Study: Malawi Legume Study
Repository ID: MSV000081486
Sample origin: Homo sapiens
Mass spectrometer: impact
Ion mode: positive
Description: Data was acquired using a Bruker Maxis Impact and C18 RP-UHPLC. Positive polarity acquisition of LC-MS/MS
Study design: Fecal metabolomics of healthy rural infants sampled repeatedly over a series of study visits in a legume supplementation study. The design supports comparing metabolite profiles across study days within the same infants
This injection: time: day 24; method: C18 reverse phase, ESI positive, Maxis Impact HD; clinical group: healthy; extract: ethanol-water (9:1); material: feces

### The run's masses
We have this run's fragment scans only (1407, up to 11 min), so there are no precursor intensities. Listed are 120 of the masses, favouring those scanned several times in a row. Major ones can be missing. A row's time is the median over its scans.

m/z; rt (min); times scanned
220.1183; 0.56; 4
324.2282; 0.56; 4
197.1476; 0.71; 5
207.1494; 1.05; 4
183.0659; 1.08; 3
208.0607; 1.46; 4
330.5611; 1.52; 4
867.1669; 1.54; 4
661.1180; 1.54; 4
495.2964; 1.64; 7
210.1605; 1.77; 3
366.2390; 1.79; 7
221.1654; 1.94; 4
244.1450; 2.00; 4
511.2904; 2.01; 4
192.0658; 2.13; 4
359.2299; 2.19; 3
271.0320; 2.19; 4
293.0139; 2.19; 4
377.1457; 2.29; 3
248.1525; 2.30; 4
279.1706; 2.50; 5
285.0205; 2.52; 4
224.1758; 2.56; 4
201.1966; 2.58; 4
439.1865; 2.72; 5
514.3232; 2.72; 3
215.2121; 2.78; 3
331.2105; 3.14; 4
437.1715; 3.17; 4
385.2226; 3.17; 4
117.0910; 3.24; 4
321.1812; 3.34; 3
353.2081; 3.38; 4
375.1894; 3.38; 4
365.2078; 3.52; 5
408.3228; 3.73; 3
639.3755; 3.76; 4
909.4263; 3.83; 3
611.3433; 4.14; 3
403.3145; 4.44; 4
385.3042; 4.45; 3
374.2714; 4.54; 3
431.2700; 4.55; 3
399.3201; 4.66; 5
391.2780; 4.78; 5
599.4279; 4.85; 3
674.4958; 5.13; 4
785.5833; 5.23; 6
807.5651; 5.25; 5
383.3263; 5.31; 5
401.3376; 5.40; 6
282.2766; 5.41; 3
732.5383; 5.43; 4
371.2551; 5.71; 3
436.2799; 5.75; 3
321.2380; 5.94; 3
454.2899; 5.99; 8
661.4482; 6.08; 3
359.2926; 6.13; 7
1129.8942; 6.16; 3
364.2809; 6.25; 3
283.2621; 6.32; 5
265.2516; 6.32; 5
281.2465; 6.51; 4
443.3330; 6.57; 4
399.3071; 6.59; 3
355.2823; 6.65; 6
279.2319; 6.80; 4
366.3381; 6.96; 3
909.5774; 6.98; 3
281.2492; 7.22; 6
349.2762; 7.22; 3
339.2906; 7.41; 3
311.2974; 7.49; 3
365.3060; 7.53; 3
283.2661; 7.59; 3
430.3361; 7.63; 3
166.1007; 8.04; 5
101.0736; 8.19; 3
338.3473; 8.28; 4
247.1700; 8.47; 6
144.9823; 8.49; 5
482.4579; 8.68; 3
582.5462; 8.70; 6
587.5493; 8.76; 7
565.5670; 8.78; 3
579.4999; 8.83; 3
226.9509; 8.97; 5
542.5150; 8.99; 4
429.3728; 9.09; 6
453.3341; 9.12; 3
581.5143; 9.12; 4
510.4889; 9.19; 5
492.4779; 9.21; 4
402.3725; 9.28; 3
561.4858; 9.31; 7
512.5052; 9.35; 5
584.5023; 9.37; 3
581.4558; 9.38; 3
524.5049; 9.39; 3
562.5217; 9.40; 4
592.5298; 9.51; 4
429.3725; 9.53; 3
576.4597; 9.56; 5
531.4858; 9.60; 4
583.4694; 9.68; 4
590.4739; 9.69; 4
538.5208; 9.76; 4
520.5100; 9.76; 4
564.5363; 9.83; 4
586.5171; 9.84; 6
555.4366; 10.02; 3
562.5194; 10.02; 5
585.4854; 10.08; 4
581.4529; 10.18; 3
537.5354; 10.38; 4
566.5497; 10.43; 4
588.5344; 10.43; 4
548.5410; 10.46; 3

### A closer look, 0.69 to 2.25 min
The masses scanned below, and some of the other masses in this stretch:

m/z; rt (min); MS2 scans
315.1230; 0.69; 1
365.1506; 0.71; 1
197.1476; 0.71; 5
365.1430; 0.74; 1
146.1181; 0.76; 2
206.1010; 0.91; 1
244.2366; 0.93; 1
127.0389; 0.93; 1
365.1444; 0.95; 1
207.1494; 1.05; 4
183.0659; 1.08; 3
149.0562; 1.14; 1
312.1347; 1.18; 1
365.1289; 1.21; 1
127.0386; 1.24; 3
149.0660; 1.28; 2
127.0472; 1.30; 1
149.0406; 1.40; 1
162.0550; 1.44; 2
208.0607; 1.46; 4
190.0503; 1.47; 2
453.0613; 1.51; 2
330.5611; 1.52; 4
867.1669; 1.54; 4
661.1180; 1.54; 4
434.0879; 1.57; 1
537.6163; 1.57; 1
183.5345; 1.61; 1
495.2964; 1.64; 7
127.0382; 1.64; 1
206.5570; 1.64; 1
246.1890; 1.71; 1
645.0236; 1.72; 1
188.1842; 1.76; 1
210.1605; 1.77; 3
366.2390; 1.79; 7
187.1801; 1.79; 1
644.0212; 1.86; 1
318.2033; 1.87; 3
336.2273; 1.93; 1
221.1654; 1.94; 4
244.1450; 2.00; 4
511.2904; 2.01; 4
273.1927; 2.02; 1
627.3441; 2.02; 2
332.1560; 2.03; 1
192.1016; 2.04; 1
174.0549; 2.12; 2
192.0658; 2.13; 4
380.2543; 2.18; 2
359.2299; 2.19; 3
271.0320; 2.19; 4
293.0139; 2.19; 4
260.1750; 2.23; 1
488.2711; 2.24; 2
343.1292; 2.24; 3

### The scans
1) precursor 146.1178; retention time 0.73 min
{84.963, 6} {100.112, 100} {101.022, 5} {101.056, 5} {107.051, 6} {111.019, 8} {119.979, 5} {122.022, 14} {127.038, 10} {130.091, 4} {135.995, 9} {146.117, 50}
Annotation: Ion formula probably C7H16NO2+. This scan alone may not settle the call.
Peak assignments: 146.117 C7H16NO2+ precursor | 100.112 C6H14N+ (loss of CH2O2)

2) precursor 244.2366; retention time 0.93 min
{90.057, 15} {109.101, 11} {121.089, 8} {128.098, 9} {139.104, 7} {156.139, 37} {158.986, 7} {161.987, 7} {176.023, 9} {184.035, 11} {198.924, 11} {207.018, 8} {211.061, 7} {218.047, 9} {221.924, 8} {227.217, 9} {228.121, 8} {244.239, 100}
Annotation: Unassigned.

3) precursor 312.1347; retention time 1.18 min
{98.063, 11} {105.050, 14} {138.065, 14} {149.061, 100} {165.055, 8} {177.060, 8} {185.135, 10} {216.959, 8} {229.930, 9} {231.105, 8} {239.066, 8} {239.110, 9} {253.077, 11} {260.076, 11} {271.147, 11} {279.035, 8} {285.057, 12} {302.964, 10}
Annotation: Likely formula C17H17N3O3 ([M+H]+, ion C17H18N3O3+).

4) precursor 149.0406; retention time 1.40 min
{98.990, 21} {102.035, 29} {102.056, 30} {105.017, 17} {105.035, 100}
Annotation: Low-mass fragments fit 105.017 C3H5O4+.

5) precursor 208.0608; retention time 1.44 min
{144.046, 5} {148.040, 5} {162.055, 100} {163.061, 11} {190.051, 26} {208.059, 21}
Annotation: Likely formula C10H9NO4 ([M+H]+, ion C10H10NO4+). This scan alone may not settle the call.
Peak assignments: 208.059 C10H10NO4+ precursor | 162.055 C9H8NO2+ (loss of CH2O2)

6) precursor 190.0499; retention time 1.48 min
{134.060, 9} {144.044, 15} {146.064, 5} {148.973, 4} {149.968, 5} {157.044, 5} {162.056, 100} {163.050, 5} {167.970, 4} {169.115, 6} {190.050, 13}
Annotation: Appears at about the same time as scan 5, and the two masses fit one molecule, C10H9NO4, as [M+H]+ there and [M+H-H2O]+ here. So this ion is probably C10H8NO3+.

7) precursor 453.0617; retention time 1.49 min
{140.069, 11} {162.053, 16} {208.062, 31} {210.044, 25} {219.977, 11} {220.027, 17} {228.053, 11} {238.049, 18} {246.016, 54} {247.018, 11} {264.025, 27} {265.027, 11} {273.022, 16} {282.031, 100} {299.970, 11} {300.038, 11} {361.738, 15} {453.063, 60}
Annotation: Formula candidates: C18H17N2O10S+, score 0.19.

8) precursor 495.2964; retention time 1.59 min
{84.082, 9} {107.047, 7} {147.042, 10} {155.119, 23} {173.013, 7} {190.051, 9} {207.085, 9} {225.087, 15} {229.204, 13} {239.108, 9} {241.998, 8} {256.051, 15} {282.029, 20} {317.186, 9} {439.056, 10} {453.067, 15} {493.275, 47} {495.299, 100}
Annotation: Low-mass fragments fit 84.082 C5H10N+. Commonly read as 84.082 (lysine or pipecolate immonium), though other structures fit.

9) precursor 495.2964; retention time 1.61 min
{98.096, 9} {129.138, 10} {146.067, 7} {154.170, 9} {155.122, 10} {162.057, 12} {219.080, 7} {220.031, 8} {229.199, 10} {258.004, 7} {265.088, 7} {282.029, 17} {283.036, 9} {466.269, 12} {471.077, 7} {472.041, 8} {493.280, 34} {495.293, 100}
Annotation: Low-mass fragments fit 129.138 C7H17N2+, 98.096 C6H12N+.

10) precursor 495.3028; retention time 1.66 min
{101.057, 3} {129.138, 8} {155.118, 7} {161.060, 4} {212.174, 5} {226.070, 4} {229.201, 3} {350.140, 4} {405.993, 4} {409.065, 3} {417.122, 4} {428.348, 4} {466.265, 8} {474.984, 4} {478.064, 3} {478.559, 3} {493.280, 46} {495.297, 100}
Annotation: Low-mass fragments fit 155.118 C8H15N2O+, 129.138 C7H17N2+.

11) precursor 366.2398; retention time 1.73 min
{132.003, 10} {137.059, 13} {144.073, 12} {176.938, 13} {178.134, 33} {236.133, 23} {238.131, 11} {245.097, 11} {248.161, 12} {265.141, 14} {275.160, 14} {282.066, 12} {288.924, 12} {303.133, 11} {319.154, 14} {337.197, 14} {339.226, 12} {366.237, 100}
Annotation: Ion formula probably C19H32N3O4+. This scan alone may not settle the call.

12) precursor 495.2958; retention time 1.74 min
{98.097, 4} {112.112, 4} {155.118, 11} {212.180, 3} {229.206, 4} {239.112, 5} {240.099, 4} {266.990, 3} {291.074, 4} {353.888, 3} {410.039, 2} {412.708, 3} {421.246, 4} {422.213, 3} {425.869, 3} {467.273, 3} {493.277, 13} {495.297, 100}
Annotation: Low-mass fragments fit 155.118 C8H15N2O+, 112.112 C7H14N+, 98.097 C6H12N+.

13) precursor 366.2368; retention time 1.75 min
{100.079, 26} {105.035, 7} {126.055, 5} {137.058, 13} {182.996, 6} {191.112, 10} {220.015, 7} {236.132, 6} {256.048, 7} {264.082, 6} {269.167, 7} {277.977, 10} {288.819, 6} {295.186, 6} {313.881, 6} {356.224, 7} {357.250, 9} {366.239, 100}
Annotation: Ion formula C19H32N3O4+; adduct and structure open. This scan alone may not settle the call.

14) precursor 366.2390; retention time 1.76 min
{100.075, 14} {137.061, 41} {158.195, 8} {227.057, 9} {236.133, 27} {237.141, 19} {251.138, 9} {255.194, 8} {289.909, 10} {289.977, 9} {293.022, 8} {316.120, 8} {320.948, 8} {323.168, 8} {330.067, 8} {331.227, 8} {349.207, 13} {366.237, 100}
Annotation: Ion formula probably C19H32N3O4+.

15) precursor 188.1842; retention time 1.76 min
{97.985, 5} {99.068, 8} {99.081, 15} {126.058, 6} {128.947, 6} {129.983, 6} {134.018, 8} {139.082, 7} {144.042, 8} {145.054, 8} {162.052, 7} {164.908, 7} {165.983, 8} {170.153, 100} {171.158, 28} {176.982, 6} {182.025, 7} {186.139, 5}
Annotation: Likely formula C10H22N2O ([M+H]+, ion C10H23N2O+). The selected precursor is its M+1 isotope peak.

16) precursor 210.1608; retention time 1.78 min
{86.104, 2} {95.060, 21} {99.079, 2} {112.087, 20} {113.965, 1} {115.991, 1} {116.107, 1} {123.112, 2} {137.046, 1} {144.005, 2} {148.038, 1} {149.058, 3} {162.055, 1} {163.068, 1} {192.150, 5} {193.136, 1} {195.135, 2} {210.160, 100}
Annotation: Likely formula C11H19N3O ([M+H]+, ion C11H20N3O+). This scan alone may not settle the call.
Candidates for C11H19N3O [M+H]+, with the chance of each: 24% histamine-C6:0, CCCCCC(=O)NCCc1ncc[nH]1 | 12% N-[2-(1H-imidazol-2-yl)ethyl]-4-methylpentanamide, CC(C)CCC(=O)NCCc1ncc[nH]1 | 5% N-[2-(1H-imidazol-2-yl)ethyl]-3-methylpentanamide, CCC(C)CC(=O)NCCc1ncc[nH]1 | 4% N-[2-(1H-imidazol-5-yl)ethyl]hexanamide, CCCCCC(=O)NCCc1cnc[nH]1 | 3% N-[2-(1H-imidazol-2-yl)ethyl]-3,3-dimethylbutanamide, CC(C)(C)CC(=O)NCCc1ncc[nH]1 | 52% not listed
Peak assignments: 210.160 C11H20N3O+ precursor | 116.107 C6H14NO+ (loss of C5H6N2) | 112.087 C5H10N3+ (loss of C6H10O) | 95.060 C5H7N2+ (loss of C6H13NO)

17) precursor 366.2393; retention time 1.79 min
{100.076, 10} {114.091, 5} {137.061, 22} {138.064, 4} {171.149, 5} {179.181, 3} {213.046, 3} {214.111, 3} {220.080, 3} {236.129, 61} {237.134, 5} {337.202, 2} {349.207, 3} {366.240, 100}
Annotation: Likely formula C19H31N3O4 ([M+H]+, ion C19H32N3O4+). This scan alone may not settle the call.
Peak assignments: 366.240 C19H32N3O4+ precursor | 236.129 C13H18NO3+ (loss of C6H14N2O) | 171.149 C9H19N2O+ (loss of C10H13NO3) | 114.091 C6H12NO+ | 100.076 C5H10NO+

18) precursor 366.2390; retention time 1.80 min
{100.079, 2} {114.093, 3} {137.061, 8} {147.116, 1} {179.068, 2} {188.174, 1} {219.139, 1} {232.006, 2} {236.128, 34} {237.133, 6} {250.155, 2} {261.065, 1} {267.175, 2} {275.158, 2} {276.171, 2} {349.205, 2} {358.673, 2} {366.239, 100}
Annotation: Likely formula C19H31N3O4 ([M+H]+, ion C19H32N3O4+). This scan alone may not settle the call.
Candidates for C19H31N3O4 [M+H]+, with the chance of each: 18% COc1cc(CCC(=O)NCCCNCCCCNC(C)=O)ccc1O (in silico) | 82% not listed
Peak assignments: 366.239 C19H32N3O4+ precursor | 236.128 C13H18NO3+ (loss of C6H14N2O) | 188.174 C9H22N3O+ (loss of C10H10O3) | 147.116 C11H15+

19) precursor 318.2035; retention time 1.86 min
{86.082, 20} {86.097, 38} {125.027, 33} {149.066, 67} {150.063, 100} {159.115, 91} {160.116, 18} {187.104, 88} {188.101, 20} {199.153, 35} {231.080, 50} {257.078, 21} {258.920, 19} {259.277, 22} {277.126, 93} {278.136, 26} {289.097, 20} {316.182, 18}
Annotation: Ion formula probably C14H28N3O5+. This scan alone may not settle the call. Much of the strong signal is not assigned to this ion.

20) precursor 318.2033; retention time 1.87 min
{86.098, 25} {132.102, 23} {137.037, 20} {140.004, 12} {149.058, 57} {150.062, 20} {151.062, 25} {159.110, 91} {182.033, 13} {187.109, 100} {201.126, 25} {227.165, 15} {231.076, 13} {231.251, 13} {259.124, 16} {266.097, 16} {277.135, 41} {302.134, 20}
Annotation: Ion formula probably C14H28N3O5+. This scan alone may not settle the call.

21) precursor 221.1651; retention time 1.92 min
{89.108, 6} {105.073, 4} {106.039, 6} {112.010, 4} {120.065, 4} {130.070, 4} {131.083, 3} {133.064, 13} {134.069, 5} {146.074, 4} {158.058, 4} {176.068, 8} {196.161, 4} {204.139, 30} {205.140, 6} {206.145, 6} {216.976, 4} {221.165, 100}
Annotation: Likely formula C13H20N2O ([M+H]+, ion C13H21N2O+).

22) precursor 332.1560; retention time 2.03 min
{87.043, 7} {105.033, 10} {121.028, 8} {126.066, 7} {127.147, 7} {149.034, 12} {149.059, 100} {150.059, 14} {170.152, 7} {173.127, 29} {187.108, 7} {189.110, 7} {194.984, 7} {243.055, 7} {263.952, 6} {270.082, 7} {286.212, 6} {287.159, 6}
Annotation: Low-mass fragments fit 127.147 C9H19+, 87.043 C4H7O2+.

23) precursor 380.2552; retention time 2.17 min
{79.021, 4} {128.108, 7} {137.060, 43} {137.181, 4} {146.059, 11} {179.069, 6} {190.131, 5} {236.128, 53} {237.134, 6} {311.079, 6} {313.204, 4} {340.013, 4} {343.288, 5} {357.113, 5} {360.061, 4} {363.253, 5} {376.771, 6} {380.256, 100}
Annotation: Low-mass fragments fit 137.060 C8H9O2+, 128.108 C7H14NO+. Formula candidates: C20H34N3O4+, score 0.28.

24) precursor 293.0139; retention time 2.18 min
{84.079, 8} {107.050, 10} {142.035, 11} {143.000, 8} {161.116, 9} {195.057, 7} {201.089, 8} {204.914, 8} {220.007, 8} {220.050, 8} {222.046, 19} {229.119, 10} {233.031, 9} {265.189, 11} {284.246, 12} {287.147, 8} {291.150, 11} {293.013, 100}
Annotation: Ion formula probably C9H10N4NaO2S2+. This scan alone may not settle the call.

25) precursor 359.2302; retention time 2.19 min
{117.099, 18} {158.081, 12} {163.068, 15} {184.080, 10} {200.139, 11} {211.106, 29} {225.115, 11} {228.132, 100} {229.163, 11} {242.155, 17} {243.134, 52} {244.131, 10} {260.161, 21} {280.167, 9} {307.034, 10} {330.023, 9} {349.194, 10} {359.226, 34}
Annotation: Ion formula C16H31N4O5+; adduct and structure open. This scan alone may not settle the call.
Candidates for C16H30N4O5 [M+H]+, with the chance of each: 17% Val-Gln-Leu, CC(C)CC(NC(=O)C(CCC(N)=O)NC(=O)C(N)C(C)C)C(=O)O | 10% Val-Gln-Ile, CCC(C)C(NC(=O)C(CCC(N)=O)NC(=O)C(N)C(C)C)C(=O)O | 4% Gln-Val-Leu, CC(C)CC(NC(=O)C(NC(=O)C(N)CCC(N)=O)C(C)C)C(=O)O | 69% not listed
Peak assignments: 359.226 C16H31N4O5+ precursor | 244.131 C15H18NO2+ | 243.134 C11H19N2O4+ (loss of C5H12N2O) | 229.163 C10H21N4O2+ (loss of C6H10O3) | 228.132 C10H18N3O3+ (loss of C6H13NO2) | 211.106 C10H15N2O3+ (loss of C6H16N2O2) | 200.139 C9H18N3O2+ (loss of C7H13NO3) | 158.081 C7H12NO3+

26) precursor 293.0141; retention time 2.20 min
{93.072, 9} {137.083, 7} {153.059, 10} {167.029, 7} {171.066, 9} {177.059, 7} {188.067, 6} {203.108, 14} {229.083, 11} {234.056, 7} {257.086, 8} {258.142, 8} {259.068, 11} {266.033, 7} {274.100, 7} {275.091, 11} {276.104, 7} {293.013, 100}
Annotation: Ion formula probably C9H10N4NaO2S2+. This scan alone may not settle the call.

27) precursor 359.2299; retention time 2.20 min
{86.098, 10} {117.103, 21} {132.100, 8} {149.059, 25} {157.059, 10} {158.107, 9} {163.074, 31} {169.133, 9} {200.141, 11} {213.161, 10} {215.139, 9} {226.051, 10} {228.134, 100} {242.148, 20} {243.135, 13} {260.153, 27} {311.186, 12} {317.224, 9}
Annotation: Ion formula probably C16H31N4O5+.
Candidates for C16H30N4O5 [M+H]+, with the chance of each: 22% Val-Gln-Leu, CC(C)CC(NC(=O)C(CCC(N)=O)NC(=O)C(N)C(C)C)C(=O)O | 12% Val-Gln-Ile, CCC(C)C(NC(=O)C(CCC(N)=O)NC(=O)C(N)C(C)C)C(=O)O | 66% not listed
Peak assignments: 242.148 C11H20N3O3+ (loss of C5H11NO2) | 215.139 C10H19N2O3+ (loss of C6H12N2O2) | 200.141 C14H18N+ | 169.133 C9H17N2O+ (loss of C7H14N2O4) | 163.074 C10H11O2+ | 157.059 C6H9N2O3+ | 149.059 C9H9O2+ | 117.103 C5H13N2O+

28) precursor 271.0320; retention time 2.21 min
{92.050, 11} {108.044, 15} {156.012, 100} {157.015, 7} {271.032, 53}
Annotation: [M+H]+, C9H10N4O2S2, c1cc(N)ccc1S(=O)(=O)Nc1nnc(C)s1, sulfamethizole [level 2].
Peak assignments: 271.032 C9H11N4O2S2+ precursor | 156.012 C6H6NO2S+ from *S(=O)(=O)c1ccc(N)cc1 | 108.044 C6H6NO+ (loss of C3H5N3OS2) | 92.050 C6H6N+ from *c1ccc(N)cc1

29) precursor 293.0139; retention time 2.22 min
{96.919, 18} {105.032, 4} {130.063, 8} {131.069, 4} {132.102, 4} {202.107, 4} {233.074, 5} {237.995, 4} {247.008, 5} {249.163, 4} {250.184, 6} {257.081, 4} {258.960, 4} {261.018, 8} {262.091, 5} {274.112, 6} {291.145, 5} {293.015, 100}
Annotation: Appears at about the same time as scan 28, and the two masses fit one molecule, C9H10N4O2S2, as [M+H]+ there and [M+Na]+ here. That would make the ion C9H10N4NaO2S2+.

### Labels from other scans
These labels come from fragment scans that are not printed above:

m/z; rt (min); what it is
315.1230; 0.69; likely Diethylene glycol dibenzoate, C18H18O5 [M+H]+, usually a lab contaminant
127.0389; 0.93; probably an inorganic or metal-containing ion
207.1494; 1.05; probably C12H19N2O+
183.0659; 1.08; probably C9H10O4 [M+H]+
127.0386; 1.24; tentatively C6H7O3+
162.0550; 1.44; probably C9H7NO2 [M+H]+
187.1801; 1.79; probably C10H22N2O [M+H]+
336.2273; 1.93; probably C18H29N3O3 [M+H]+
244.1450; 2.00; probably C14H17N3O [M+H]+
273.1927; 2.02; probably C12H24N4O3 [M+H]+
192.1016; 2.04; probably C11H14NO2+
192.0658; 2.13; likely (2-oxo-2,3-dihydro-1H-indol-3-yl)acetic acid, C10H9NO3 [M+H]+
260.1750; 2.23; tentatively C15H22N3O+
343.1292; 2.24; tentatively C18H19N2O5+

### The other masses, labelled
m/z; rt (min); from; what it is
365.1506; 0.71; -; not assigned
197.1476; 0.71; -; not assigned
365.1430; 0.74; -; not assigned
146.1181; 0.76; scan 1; tentatively C7H16NO2+
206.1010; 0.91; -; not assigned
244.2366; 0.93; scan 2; not assigned
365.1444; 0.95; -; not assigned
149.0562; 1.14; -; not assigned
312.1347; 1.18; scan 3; probably C17H17N3O3 [M+H]+
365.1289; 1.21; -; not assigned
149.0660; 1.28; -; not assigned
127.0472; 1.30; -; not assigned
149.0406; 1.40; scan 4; not assigned
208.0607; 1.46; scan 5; probably C10H9NO4 [M+H]+
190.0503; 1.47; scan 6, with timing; probably [M+H-H2O]+ of the molecule that gives 208.0607 (C10H9NO4)
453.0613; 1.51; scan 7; not assigned
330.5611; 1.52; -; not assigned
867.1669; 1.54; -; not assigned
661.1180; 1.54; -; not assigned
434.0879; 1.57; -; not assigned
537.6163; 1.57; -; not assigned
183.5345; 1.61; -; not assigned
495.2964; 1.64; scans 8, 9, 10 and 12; not assigned
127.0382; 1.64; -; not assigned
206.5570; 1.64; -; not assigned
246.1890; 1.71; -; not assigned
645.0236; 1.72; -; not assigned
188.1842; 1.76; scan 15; perhaps an isotope peak of C10H23N2O+
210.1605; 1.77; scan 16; probably C11H19N3O [M+H]+
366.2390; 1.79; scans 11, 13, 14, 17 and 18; probably C19H31N3O4 [M+H]+
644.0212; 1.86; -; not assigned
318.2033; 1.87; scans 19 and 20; tentatively C14H28N3O5+ (the spectrum may be mixed)
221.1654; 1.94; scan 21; probably C13H20N2O [M+H]+
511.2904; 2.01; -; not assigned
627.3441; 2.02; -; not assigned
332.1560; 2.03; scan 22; not assigned
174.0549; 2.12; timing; probably [M+H-H2O]+ of the molecule that gives 192.0658 (likely (2-oxo-2,3-dihydro-1H-indol-3-yl)acetic acid)
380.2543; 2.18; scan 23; not assigned
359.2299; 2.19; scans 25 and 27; probably C16H31N4O5+
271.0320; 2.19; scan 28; putatively sulfamethizole, C9H10N4O2S2 [M+H]+, often an added standard
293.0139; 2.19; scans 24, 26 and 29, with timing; probably [M+Na]+ of the molecule that gives 271.0320 (putatively sulfamethizole), often an added standard
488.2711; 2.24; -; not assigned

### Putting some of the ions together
- At 1.46 min, 2 masses probably come from one molecule, C10H9NO4: 208.0607 [M+H]+ and 190.0503 [M+H-H2O]+.
- At 2.13 min, 2 masses probably come from one molecule, likely (2-oxo-2,3-dihydro-1H-indol-3-yl)acetic acid (C10H9NO3): 192.0658 [M+H]+ and 174.0549 [M+H-H2O]+.
- At 2.19 min, 2 masses probably come from one molecule, putatively sulfamethizole (C9H10N4O2S2), often an added standard: 271.0320 [M+H]+ and 293.0139 [M+Na]+.